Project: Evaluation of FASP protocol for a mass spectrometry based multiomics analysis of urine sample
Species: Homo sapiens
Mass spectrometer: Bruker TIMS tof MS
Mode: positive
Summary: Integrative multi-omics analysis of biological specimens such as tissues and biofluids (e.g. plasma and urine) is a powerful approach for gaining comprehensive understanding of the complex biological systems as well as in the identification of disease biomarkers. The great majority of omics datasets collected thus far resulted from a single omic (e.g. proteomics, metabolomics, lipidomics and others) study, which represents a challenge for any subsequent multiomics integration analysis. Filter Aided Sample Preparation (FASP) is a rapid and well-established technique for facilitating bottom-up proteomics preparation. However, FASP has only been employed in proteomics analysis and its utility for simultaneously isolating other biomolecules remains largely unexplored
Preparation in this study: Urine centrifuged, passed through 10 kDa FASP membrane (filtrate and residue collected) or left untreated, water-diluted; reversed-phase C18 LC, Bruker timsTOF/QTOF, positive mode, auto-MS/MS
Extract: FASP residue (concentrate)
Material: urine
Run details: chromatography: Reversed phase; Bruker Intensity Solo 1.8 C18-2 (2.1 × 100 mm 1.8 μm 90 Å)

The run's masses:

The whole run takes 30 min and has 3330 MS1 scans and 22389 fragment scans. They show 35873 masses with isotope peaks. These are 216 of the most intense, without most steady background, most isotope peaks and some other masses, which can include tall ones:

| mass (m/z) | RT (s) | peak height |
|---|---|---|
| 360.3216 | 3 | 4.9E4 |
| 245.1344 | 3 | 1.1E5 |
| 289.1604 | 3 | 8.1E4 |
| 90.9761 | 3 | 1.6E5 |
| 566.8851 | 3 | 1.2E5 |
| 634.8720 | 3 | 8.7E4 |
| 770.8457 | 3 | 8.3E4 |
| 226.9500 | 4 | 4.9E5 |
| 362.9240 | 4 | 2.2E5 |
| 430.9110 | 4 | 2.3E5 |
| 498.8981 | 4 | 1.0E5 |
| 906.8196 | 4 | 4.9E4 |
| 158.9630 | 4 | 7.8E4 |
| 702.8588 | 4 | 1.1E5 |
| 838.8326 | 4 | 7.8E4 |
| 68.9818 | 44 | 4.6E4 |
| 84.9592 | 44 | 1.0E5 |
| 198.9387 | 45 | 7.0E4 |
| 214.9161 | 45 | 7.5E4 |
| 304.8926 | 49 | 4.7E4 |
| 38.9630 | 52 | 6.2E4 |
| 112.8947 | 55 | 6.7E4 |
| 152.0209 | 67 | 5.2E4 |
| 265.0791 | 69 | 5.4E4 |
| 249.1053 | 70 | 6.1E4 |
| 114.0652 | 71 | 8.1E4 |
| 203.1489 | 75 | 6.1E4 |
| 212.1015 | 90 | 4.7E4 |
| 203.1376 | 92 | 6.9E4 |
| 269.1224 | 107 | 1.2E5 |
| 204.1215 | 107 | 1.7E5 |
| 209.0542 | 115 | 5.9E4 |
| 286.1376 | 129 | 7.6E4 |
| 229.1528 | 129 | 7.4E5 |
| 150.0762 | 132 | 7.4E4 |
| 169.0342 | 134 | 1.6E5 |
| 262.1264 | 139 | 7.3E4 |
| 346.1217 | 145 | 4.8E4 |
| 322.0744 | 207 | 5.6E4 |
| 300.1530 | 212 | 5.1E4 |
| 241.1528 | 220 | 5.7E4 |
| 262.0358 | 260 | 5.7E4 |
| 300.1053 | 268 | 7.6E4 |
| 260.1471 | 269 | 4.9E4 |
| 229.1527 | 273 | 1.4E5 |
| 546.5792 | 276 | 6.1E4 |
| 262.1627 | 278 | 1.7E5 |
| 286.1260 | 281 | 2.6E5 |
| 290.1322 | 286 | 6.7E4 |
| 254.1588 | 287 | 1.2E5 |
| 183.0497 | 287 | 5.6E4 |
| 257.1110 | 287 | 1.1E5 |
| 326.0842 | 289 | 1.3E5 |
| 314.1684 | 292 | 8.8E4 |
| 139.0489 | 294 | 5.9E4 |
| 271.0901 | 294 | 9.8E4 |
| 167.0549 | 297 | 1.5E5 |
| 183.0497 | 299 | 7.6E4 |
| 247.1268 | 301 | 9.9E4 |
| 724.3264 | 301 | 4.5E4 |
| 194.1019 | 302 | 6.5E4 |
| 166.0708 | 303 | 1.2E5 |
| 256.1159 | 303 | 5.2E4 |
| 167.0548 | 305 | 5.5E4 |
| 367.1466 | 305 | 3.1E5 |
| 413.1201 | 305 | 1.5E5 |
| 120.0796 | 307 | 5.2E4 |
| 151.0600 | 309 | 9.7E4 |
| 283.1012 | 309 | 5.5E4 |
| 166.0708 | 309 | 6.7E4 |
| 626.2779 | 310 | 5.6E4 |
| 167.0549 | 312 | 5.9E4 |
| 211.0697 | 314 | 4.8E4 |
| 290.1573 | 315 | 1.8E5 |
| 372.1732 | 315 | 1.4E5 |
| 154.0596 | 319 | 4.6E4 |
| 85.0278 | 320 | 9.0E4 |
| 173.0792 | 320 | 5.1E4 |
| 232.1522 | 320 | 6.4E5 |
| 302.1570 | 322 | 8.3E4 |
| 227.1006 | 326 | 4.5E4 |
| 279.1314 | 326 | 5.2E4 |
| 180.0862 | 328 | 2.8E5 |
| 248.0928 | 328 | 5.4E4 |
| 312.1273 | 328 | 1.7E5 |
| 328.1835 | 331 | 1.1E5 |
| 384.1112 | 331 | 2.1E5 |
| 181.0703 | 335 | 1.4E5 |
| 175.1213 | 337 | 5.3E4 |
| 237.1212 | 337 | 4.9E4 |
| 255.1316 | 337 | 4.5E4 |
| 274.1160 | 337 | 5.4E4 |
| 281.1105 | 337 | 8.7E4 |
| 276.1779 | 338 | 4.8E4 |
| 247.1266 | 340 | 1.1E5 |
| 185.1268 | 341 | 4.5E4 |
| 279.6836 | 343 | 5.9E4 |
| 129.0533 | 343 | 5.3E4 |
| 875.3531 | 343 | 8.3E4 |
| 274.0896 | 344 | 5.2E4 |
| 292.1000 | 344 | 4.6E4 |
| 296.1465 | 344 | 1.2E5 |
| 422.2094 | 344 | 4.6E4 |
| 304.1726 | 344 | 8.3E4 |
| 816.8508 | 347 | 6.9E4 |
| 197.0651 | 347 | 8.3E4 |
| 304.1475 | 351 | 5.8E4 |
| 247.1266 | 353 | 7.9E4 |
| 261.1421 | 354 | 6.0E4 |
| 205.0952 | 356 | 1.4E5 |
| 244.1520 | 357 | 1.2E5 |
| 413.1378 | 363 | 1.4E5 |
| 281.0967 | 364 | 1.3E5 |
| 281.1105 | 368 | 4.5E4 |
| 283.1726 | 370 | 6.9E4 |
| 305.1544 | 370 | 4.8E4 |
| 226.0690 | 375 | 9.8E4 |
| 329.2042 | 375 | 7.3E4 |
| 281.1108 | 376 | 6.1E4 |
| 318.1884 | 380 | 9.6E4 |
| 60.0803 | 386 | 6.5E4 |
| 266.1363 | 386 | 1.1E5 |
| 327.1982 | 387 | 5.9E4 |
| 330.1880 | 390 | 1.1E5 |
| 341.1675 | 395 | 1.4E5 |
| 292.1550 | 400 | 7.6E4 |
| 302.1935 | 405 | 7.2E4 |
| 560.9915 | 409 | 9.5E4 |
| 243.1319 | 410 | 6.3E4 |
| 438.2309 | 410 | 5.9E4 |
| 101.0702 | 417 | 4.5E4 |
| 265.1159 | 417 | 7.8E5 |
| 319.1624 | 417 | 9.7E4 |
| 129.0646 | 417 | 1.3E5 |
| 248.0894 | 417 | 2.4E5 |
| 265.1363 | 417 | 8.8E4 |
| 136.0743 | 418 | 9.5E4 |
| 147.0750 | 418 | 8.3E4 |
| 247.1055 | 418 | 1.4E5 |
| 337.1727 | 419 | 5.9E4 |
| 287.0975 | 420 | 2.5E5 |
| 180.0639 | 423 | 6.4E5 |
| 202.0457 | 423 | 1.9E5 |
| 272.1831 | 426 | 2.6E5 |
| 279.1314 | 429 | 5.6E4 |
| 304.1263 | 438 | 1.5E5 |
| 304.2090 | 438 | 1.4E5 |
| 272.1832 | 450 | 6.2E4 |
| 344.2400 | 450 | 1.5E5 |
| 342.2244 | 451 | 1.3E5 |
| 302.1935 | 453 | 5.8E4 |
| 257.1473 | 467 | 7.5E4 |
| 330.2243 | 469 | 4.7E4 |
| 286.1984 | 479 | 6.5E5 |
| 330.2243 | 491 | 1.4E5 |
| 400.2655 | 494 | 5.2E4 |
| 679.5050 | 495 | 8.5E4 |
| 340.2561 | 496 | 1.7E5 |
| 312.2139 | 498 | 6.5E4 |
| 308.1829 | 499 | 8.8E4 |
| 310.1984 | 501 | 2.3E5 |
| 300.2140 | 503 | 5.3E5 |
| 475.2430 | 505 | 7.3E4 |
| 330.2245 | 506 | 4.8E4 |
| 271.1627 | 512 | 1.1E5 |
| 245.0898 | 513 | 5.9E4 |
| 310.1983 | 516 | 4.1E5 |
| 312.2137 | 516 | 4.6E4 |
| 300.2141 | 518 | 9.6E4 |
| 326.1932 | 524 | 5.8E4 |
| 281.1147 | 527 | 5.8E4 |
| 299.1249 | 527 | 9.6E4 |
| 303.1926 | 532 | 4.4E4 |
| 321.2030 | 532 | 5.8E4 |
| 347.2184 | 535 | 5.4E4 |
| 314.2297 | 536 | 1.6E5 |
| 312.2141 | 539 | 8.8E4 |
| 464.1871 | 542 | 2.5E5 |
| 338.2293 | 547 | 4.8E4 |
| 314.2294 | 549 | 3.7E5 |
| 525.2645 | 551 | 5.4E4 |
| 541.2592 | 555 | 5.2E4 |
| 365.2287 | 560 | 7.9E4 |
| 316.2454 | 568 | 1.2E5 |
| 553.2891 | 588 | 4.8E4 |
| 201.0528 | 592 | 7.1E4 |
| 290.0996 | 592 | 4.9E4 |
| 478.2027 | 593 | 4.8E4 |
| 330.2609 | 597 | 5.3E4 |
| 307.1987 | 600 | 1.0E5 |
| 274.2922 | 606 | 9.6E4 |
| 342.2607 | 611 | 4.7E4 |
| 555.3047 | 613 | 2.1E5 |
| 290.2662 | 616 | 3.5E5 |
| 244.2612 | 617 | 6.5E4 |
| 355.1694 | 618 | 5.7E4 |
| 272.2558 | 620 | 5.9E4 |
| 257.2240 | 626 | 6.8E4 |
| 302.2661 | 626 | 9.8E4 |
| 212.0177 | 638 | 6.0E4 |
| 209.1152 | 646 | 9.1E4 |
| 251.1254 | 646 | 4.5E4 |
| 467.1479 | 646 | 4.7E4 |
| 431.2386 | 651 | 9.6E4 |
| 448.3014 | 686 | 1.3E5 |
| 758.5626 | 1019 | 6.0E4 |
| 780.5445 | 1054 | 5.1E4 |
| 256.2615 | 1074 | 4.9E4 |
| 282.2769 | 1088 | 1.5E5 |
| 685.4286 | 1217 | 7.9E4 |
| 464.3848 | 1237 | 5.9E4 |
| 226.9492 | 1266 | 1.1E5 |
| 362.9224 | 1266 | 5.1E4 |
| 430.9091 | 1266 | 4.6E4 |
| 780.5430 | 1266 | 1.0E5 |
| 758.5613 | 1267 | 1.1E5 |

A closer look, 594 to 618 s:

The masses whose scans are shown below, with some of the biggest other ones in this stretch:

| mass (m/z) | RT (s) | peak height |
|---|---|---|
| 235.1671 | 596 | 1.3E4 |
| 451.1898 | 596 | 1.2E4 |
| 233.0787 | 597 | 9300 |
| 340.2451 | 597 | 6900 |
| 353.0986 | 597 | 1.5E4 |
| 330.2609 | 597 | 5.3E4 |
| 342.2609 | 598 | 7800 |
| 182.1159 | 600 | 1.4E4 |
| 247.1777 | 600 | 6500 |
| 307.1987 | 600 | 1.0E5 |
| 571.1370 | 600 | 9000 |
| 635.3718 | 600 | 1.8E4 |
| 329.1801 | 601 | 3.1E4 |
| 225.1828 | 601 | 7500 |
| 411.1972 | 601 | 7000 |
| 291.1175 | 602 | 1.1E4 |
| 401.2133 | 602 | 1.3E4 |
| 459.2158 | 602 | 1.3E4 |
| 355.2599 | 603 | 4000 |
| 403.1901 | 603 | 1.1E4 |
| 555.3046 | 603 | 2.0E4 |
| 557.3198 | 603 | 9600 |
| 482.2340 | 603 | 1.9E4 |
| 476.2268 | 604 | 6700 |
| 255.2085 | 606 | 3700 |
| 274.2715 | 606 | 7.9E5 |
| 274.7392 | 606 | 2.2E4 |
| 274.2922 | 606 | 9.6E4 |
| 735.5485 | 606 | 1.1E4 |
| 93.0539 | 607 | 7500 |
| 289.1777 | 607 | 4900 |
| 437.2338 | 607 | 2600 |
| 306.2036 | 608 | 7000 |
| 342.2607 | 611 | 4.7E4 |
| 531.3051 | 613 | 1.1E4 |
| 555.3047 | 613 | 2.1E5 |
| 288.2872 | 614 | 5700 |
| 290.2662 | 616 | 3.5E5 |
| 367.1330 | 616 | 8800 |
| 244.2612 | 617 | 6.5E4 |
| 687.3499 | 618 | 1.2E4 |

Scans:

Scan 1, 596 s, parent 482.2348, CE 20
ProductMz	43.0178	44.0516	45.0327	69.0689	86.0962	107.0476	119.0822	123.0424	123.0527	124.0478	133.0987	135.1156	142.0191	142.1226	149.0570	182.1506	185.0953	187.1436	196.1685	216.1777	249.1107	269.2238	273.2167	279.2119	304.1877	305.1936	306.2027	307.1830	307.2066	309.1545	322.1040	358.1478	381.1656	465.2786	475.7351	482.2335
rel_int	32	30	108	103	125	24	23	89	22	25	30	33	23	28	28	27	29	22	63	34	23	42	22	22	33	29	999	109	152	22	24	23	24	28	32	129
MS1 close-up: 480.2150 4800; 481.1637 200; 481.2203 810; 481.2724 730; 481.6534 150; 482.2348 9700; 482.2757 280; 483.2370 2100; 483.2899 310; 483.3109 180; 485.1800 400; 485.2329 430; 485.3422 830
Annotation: Low-mass fragments fit 86.0962 C5H12N+, 69.0689 C5H9+, 45.0327 C2H5O+. No formula scored well. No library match.

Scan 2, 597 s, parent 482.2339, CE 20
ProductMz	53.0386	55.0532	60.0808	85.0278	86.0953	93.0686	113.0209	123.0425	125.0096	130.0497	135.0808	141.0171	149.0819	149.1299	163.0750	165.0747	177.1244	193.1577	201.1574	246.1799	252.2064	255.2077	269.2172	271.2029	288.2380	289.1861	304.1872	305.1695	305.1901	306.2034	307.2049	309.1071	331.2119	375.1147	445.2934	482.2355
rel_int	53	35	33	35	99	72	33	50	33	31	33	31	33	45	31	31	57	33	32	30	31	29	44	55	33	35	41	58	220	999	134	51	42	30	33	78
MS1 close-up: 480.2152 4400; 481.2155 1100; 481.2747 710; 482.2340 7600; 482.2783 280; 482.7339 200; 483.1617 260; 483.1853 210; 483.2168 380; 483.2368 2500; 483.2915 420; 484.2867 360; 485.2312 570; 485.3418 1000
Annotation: Best ion formula, uncertain: C24H36NO9+. Another ion of the same compound would help confirm this. (p = 0.63).
Peaks: 53.0386 = C4H5+ | 86.0953 = C5H12N+ | 93.0686 = C7H9+ | 123.0425 = C7H7O2+ | 271.2029 = C19H27O+ | 306.2034 = C18H28NO3+ | 482.2355 = C24H36NO9+ precursor

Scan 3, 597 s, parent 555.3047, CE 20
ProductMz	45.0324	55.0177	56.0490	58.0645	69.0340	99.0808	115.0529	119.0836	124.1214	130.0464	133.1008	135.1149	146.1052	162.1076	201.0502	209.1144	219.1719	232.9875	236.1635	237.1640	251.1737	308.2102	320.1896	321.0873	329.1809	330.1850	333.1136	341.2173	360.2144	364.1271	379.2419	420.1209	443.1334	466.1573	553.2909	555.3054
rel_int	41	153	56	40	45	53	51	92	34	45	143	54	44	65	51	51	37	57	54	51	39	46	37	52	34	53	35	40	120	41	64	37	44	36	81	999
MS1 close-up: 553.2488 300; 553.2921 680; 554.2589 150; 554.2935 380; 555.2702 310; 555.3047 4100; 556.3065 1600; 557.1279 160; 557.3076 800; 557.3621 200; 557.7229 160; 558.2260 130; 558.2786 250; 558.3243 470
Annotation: Low-mass fragments fit 115.0529 C9H7+, 58.0645 C3H8N+, 56.0490 C3H6N+, 55.0177 C3H3O+. No formula scored well. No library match.

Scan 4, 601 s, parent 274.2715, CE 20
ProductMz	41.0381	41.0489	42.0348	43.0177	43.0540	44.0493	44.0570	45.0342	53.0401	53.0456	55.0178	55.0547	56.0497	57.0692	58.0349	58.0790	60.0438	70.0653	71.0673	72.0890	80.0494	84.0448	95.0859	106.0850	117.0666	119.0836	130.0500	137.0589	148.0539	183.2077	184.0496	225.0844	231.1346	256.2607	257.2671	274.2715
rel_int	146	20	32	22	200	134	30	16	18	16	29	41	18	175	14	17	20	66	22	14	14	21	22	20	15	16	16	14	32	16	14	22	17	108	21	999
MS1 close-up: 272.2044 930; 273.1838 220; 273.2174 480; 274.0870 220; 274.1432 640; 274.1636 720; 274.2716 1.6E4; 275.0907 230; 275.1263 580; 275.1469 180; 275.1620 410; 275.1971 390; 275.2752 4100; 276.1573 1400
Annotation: The ion is C16H36NO2+. (p = 0.99).
Candidates, with the chance of each: Lauryldiethanolamine, CCCCCCCCCCCCN(CCO)CCO as [M+H]+ 0.13 | Palmitic acid, CCCCCCCCCCCCCCCC(=O)O as [M+NH4]+ 0.09 | something else 0.78
Peaks: 41.0381 = C3H5+ | 43.0177 = C2H3O+ | 43.0540 = C3H7+ | 44.0493 = C2H6N+ | 55.0178 = C3H3O+ | 55.0547 = C4H7+ | 56.0497 = C3H6N+ | 57.0692 = C4H9+ | 60.0438 = C2H6NO+ | 70.0653 = C4H8N+ | 106.0850 = C4H12NO2+ | 256.2607 = C16H34NO+ loss of H2O | 274.2715 = C16H36NO2+ precursor

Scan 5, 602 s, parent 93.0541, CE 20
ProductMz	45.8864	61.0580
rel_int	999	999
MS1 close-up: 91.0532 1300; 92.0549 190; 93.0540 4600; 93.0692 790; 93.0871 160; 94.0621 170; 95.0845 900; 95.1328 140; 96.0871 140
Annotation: Best ion formula, uncertain: C3H9O3+. This scan alone may not settle the call. Some main peaks are unassigned, so the spectrum may be mixed.

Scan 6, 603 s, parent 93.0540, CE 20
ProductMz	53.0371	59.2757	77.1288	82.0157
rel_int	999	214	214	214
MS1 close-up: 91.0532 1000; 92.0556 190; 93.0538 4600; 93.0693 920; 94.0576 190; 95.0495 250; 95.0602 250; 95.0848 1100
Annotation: Best ion formula, uncertain: C3H9O3+. This scan alone may not settle the call. Some main peaks are unassigned, so the spectrum may be mixed.

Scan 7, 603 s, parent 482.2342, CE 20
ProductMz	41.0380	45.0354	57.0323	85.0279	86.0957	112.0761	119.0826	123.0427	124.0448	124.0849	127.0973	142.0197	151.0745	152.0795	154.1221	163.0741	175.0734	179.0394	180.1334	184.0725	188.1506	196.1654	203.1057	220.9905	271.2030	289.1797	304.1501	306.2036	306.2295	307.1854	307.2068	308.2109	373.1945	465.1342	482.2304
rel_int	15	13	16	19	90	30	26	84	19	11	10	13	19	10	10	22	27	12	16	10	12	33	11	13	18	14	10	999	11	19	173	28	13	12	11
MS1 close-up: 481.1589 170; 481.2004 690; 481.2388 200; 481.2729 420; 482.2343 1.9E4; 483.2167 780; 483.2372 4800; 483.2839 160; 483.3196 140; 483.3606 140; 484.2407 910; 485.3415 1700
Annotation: Best ion formula, uncertain: C24H36NO9+. Another ion of the same compound would help confirm this. (p = 0.51).
Peaks: 86.0957 = C5H12N+ | 123.0427 = C7H7O2+ | 306.2036 = C18H28NO3+ | 482.2304 = C24H36NO9+ precursor

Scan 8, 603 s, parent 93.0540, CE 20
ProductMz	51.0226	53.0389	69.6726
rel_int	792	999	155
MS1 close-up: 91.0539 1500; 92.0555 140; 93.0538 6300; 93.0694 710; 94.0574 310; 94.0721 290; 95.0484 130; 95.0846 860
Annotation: Best ion formula, uncertain: C3H9O3+. This scan alone may not settle the call. Some main peaks are unassigned, so the spectrum may be mixed.

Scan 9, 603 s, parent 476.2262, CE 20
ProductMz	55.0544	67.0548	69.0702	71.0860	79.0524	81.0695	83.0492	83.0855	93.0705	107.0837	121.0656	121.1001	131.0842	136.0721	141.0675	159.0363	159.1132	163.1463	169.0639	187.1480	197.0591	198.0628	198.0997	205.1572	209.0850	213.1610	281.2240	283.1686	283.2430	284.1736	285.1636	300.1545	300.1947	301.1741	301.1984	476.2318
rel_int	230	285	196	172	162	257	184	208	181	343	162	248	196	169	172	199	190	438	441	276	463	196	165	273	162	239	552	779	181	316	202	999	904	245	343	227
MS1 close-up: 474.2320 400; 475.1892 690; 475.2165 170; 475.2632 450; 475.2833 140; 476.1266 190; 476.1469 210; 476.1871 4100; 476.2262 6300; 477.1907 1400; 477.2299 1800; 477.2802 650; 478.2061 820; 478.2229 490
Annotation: Low-mass fragments fit 131.0842 C10H11+, 121.1001 C9H13+, 81.0695 C6H9+. No formula scored well. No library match.

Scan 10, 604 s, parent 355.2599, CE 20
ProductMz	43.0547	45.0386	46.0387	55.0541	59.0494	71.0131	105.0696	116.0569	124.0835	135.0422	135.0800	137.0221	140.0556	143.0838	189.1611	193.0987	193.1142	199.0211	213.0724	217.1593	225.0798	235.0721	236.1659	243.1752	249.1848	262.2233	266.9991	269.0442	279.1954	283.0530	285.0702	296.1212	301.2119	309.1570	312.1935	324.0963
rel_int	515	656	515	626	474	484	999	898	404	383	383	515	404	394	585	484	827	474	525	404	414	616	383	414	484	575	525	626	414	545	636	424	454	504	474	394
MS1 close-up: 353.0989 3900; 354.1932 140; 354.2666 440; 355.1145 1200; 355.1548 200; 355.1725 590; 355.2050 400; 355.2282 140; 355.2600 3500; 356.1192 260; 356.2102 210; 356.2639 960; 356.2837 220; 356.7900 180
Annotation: Best ion formula, uncertain: C24H35O2+. Some main peaks are unassigned, so the spectrum may be mixed.

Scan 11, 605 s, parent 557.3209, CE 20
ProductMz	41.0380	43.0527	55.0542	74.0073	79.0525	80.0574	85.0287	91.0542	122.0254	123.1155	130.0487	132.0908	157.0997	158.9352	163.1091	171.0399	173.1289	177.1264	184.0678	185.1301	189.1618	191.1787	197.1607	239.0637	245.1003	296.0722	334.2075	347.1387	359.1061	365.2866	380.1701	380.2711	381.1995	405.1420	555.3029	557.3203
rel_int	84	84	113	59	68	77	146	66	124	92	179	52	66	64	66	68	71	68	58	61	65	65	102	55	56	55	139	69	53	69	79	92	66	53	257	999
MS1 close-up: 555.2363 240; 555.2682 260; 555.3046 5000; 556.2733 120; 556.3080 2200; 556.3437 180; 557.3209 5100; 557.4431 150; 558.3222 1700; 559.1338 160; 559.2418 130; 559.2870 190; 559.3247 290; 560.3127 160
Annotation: Low-mass fragments fit 157.0997 C12H13+, 130.0487 C5H8NO3+, 123.1155 C9H15+, 55.0542 C4H7+, 41.0380 C3H5+. No formula scored well. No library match.

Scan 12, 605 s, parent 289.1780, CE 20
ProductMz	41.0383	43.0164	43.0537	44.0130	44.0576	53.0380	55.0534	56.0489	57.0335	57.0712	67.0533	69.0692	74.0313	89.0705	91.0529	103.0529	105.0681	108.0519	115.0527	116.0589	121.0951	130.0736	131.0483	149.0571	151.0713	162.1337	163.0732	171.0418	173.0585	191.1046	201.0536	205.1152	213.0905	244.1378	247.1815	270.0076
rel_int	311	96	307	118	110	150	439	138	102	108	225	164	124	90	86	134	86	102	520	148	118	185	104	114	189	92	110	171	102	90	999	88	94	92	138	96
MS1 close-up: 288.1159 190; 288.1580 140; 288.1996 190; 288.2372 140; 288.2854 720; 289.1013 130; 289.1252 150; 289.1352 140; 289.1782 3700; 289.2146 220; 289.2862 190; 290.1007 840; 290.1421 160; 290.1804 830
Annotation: Best ion formula, uncertain: C18H25O3+. This scan alone may not settle the call.

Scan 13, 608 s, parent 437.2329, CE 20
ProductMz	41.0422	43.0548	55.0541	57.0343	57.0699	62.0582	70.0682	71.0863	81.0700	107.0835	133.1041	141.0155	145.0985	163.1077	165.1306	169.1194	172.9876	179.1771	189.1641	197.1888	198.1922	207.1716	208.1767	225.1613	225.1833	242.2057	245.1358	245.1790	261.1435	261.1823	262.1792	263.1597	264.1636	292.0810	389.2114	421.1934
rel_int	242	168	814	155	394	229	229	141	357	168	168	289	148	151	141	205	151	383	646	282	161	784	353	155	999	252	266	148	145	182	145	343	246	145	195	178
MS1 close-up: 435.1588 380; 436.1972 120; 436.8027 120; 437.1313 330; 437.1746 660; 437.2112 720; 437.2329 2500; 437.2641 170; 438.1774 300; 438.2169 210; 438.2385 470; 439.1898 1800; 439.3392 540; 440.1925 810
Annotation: Low-mass fragments fit 57.0699 C4H9+, 55.0541 C4H7+. No formula scored well. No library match.

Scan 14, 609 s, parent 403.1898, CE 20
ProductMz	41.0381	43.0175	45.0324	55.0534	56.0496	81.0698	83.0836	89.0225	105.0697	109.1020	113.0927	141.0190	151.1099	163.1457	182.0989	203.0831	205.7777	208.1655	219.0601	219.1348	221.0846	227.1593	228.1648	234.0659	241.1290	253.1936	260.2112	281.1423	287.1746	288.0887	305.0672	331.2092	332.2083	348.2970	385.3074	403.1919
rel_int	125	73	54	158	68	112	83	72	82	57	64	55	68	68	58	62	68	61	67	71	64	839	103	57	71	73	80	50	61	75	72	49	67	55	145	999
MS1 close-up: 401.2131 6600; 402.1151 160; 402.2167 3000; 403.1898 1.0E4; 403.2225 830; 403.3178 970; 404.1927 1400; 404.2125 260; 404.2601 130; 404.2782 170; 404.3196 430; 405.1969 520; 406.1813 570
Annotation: Precursor loses C6H8O6 to 227.1593. Low-mass fragments fit 89.0225 C3H5O3+, 81.0698 C6H9+, 56.0496 C3H6N+, 55.0534 C4H7+, 43.0175 C2H3O+, 41.0381 C3H5+. No formula scored well. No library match.

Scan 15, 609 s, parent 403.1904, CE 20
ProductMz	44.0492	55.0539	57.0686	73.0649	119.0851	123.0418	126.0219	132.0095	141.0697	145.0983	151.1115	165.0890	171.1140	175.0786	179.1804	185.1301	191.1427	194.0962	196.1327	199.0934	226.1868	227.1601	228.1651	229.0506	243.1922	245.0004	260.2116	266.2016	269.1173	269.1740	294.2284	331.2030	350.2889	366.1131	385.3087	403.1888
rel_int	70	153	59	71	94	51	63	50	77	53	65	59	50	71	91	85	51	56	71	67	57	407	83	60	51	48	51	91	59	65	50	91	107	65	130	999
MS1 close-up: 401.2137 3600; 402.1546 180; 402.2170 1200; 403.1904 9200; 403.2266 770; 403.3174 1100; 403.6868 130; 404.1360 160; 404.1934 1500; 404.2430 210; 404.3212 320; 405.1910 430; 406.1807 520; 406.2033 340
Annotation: Precursor loses C6H8O6 to 227.1601. Low-mass fragments fit 119.0851 C9H11+, 55.0539 C4H7+, 44.0492 C2H6N+. No formula scored well. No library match.

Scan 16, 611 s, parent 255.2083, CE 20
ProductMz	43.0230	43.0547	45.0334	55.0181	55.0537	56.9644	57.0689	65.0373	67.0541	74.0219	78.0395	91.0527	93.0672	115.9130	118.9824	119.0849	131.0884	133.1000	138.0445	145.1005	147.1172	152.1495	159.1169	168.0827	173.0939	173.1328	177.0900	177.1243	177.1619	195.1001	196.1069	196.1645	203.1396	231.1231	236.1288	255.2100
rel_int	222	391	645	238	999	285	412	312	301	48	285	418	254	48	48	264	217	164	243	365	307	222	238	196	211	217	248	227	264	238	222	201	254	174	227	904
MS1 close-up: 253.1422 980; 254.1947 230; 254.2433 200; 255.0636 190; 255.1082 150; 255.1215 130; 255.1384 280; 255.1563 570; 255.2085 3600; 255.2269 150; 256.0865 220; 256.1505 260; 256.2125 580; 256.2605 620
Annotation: Best ion formula, uncertain: C19H27+.

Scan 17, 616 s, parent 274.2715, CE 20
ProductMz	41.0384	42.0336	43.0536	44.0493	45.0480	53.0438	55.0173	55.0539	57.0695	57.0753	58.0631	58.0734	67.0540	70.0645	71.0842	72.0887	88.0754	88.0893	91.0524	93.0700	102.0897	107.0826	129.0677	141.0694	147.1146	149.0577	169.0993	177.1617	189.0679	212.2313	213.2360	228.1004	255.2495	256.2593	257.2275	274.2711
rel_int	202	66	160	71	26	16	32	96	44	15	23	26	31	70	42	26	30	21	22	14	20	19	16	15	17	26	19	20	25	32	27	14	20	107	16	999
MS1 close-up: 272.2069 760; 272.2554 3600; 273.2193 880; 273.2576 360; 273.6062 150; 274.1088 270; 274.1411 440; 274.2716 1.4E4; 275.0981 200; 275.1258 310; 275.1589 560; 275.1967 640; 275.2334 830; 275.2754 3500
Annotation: The ion is C16H36NO2+. May be an in-source fragment. (p = 0.99).
Peaks: 41.0384 = C3H5+ | 42.0336 = C2H4N+ | 43.0536 = C3H7+ | 44.0493 = C2H6N+ | 55.0173 = C3H3O+ | 55.0539 = C4H7+ | 57.0695 = C4H9+ | 67.0540 = C5H7+ | 70.0645 = C4H8N+ | 71.0842 = C5H11+ | 88.0754 = C4H10NO+ | 93.0700 = C7H9+ | 102.0897 = C5H12NO+ | 274.2711 = C16H36NO2+ precursor

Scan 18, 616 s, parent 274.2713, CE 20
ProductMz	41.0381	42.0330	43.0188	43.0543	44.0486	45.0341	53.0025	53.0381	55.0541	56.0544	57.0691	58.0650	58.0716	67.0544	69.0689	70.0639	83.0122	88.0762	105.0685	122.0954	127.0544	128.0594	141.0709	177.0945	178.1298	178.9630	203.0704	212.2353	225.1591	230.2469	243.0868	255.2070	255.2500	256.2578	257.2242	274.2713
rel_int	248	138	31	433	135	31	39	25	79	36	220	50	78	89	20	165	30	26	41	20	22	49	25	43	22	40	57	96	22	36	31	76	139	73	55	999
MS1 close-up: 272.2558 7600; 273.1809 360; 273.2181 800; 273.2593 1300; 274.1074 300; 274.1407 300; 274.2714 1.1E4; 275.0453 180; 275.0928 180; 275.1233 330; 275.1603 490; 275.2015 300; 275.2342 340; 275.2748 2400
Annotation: The ion is C16H36NO2+. May be an in-source fragment. (p = 0.99).
Peaks: 41.0381 = C3H5+ | 42.0330 = C2H4N+ | 43.0543 = C3H7+ | 44.0486 = C2H6N+ | 45.0341 = C2H5O+ | 53.0381 = C4H5+ | 55.0541 = C4H7+ | 57.0691 = C4H9+ | 58.0650 = C3H8N+ | 67.0544 = C5H7+ | 69.0689 = C5H9+ | 70.0639 = C4H8N+ | 212.2353 = C14H30N+ loss of C2H6O2 | 230.2469 = C14H32NO+ loss of C2H4O | 274.2713 = C16H36NO2+ precursor

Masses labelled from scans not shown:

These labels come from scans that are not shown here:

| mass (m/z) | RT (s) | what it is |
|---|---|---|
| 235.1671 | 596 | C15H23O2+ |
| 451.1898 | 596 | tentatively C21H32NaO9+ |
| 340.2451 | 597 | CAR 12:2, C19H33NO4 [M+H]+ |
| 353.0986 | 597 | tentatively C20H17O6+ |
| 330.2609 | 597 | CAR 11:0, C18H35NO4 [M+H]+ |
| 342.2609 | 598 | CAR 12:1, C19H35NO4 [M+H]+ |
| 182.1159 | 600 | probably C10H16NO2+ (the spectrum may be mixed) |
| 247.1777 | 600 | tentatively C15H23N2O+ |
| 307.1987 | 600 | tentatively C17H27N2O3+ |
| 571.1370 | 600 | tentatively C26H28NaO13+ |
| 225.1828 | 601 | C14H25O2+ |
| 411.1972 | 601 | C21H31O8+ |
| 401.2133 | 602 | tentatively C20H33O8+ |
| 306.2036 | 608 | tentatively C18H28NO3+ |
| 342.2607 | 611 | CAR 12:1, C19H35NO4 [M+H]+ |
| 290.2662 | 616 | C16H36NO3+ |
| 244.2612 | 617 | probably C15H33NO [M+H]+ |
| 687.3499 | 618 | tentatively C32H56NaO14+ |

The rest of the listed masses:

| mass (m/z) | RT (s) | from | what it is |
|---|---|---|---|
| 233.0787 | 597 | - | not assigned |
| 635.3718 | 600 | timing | probably [2M+Na]+ of the molecule that gives 307.1987 (tentatively C17H26N2O3) |
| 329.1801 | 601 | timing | probably [M+Na]+ of the molecule that gives 307.1987 (tentatively C17H26N2O3) |
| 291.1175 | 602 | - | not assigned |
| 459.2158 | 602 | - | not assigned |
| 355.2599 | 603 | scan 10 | tentatively C24H35O2+ (the spectrum may be mixed) |
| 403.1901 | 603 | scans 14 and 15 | not assigned |
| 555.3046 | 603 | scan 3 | not assigned |
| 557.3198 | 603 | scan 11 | not assigned |
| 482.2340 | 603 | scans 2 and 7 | tentatively C24H36NO9+ |
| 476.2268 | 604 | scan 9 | not assigned |
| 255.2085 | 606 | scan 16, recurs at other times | tentatively C19H27+ (perhaps background, or a peak's tail) |
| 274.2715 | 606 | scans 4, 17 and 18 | C16H36NO2+ |
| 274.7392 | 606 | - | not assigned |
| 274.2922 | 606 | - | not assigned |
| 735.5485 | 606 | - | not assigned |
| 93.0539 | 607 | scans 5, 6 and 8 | tentatively C3H9O3+ (the spectrum may be mixed) |
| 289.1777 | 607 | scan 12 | tentatively C18H25O3+ |
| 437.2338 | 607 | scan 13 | not assigned |
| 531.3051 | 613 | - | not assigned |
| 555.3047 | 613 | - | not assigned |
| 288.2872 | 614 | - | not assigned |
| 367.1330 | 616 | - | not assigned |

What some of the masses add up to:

- At 600 s, 3 masses probably come from one molecule, C17H26N2O3: 307.1987 [M+H]+, 329.1801 [M+Na]+ and 635.3718 [2M+Na]+.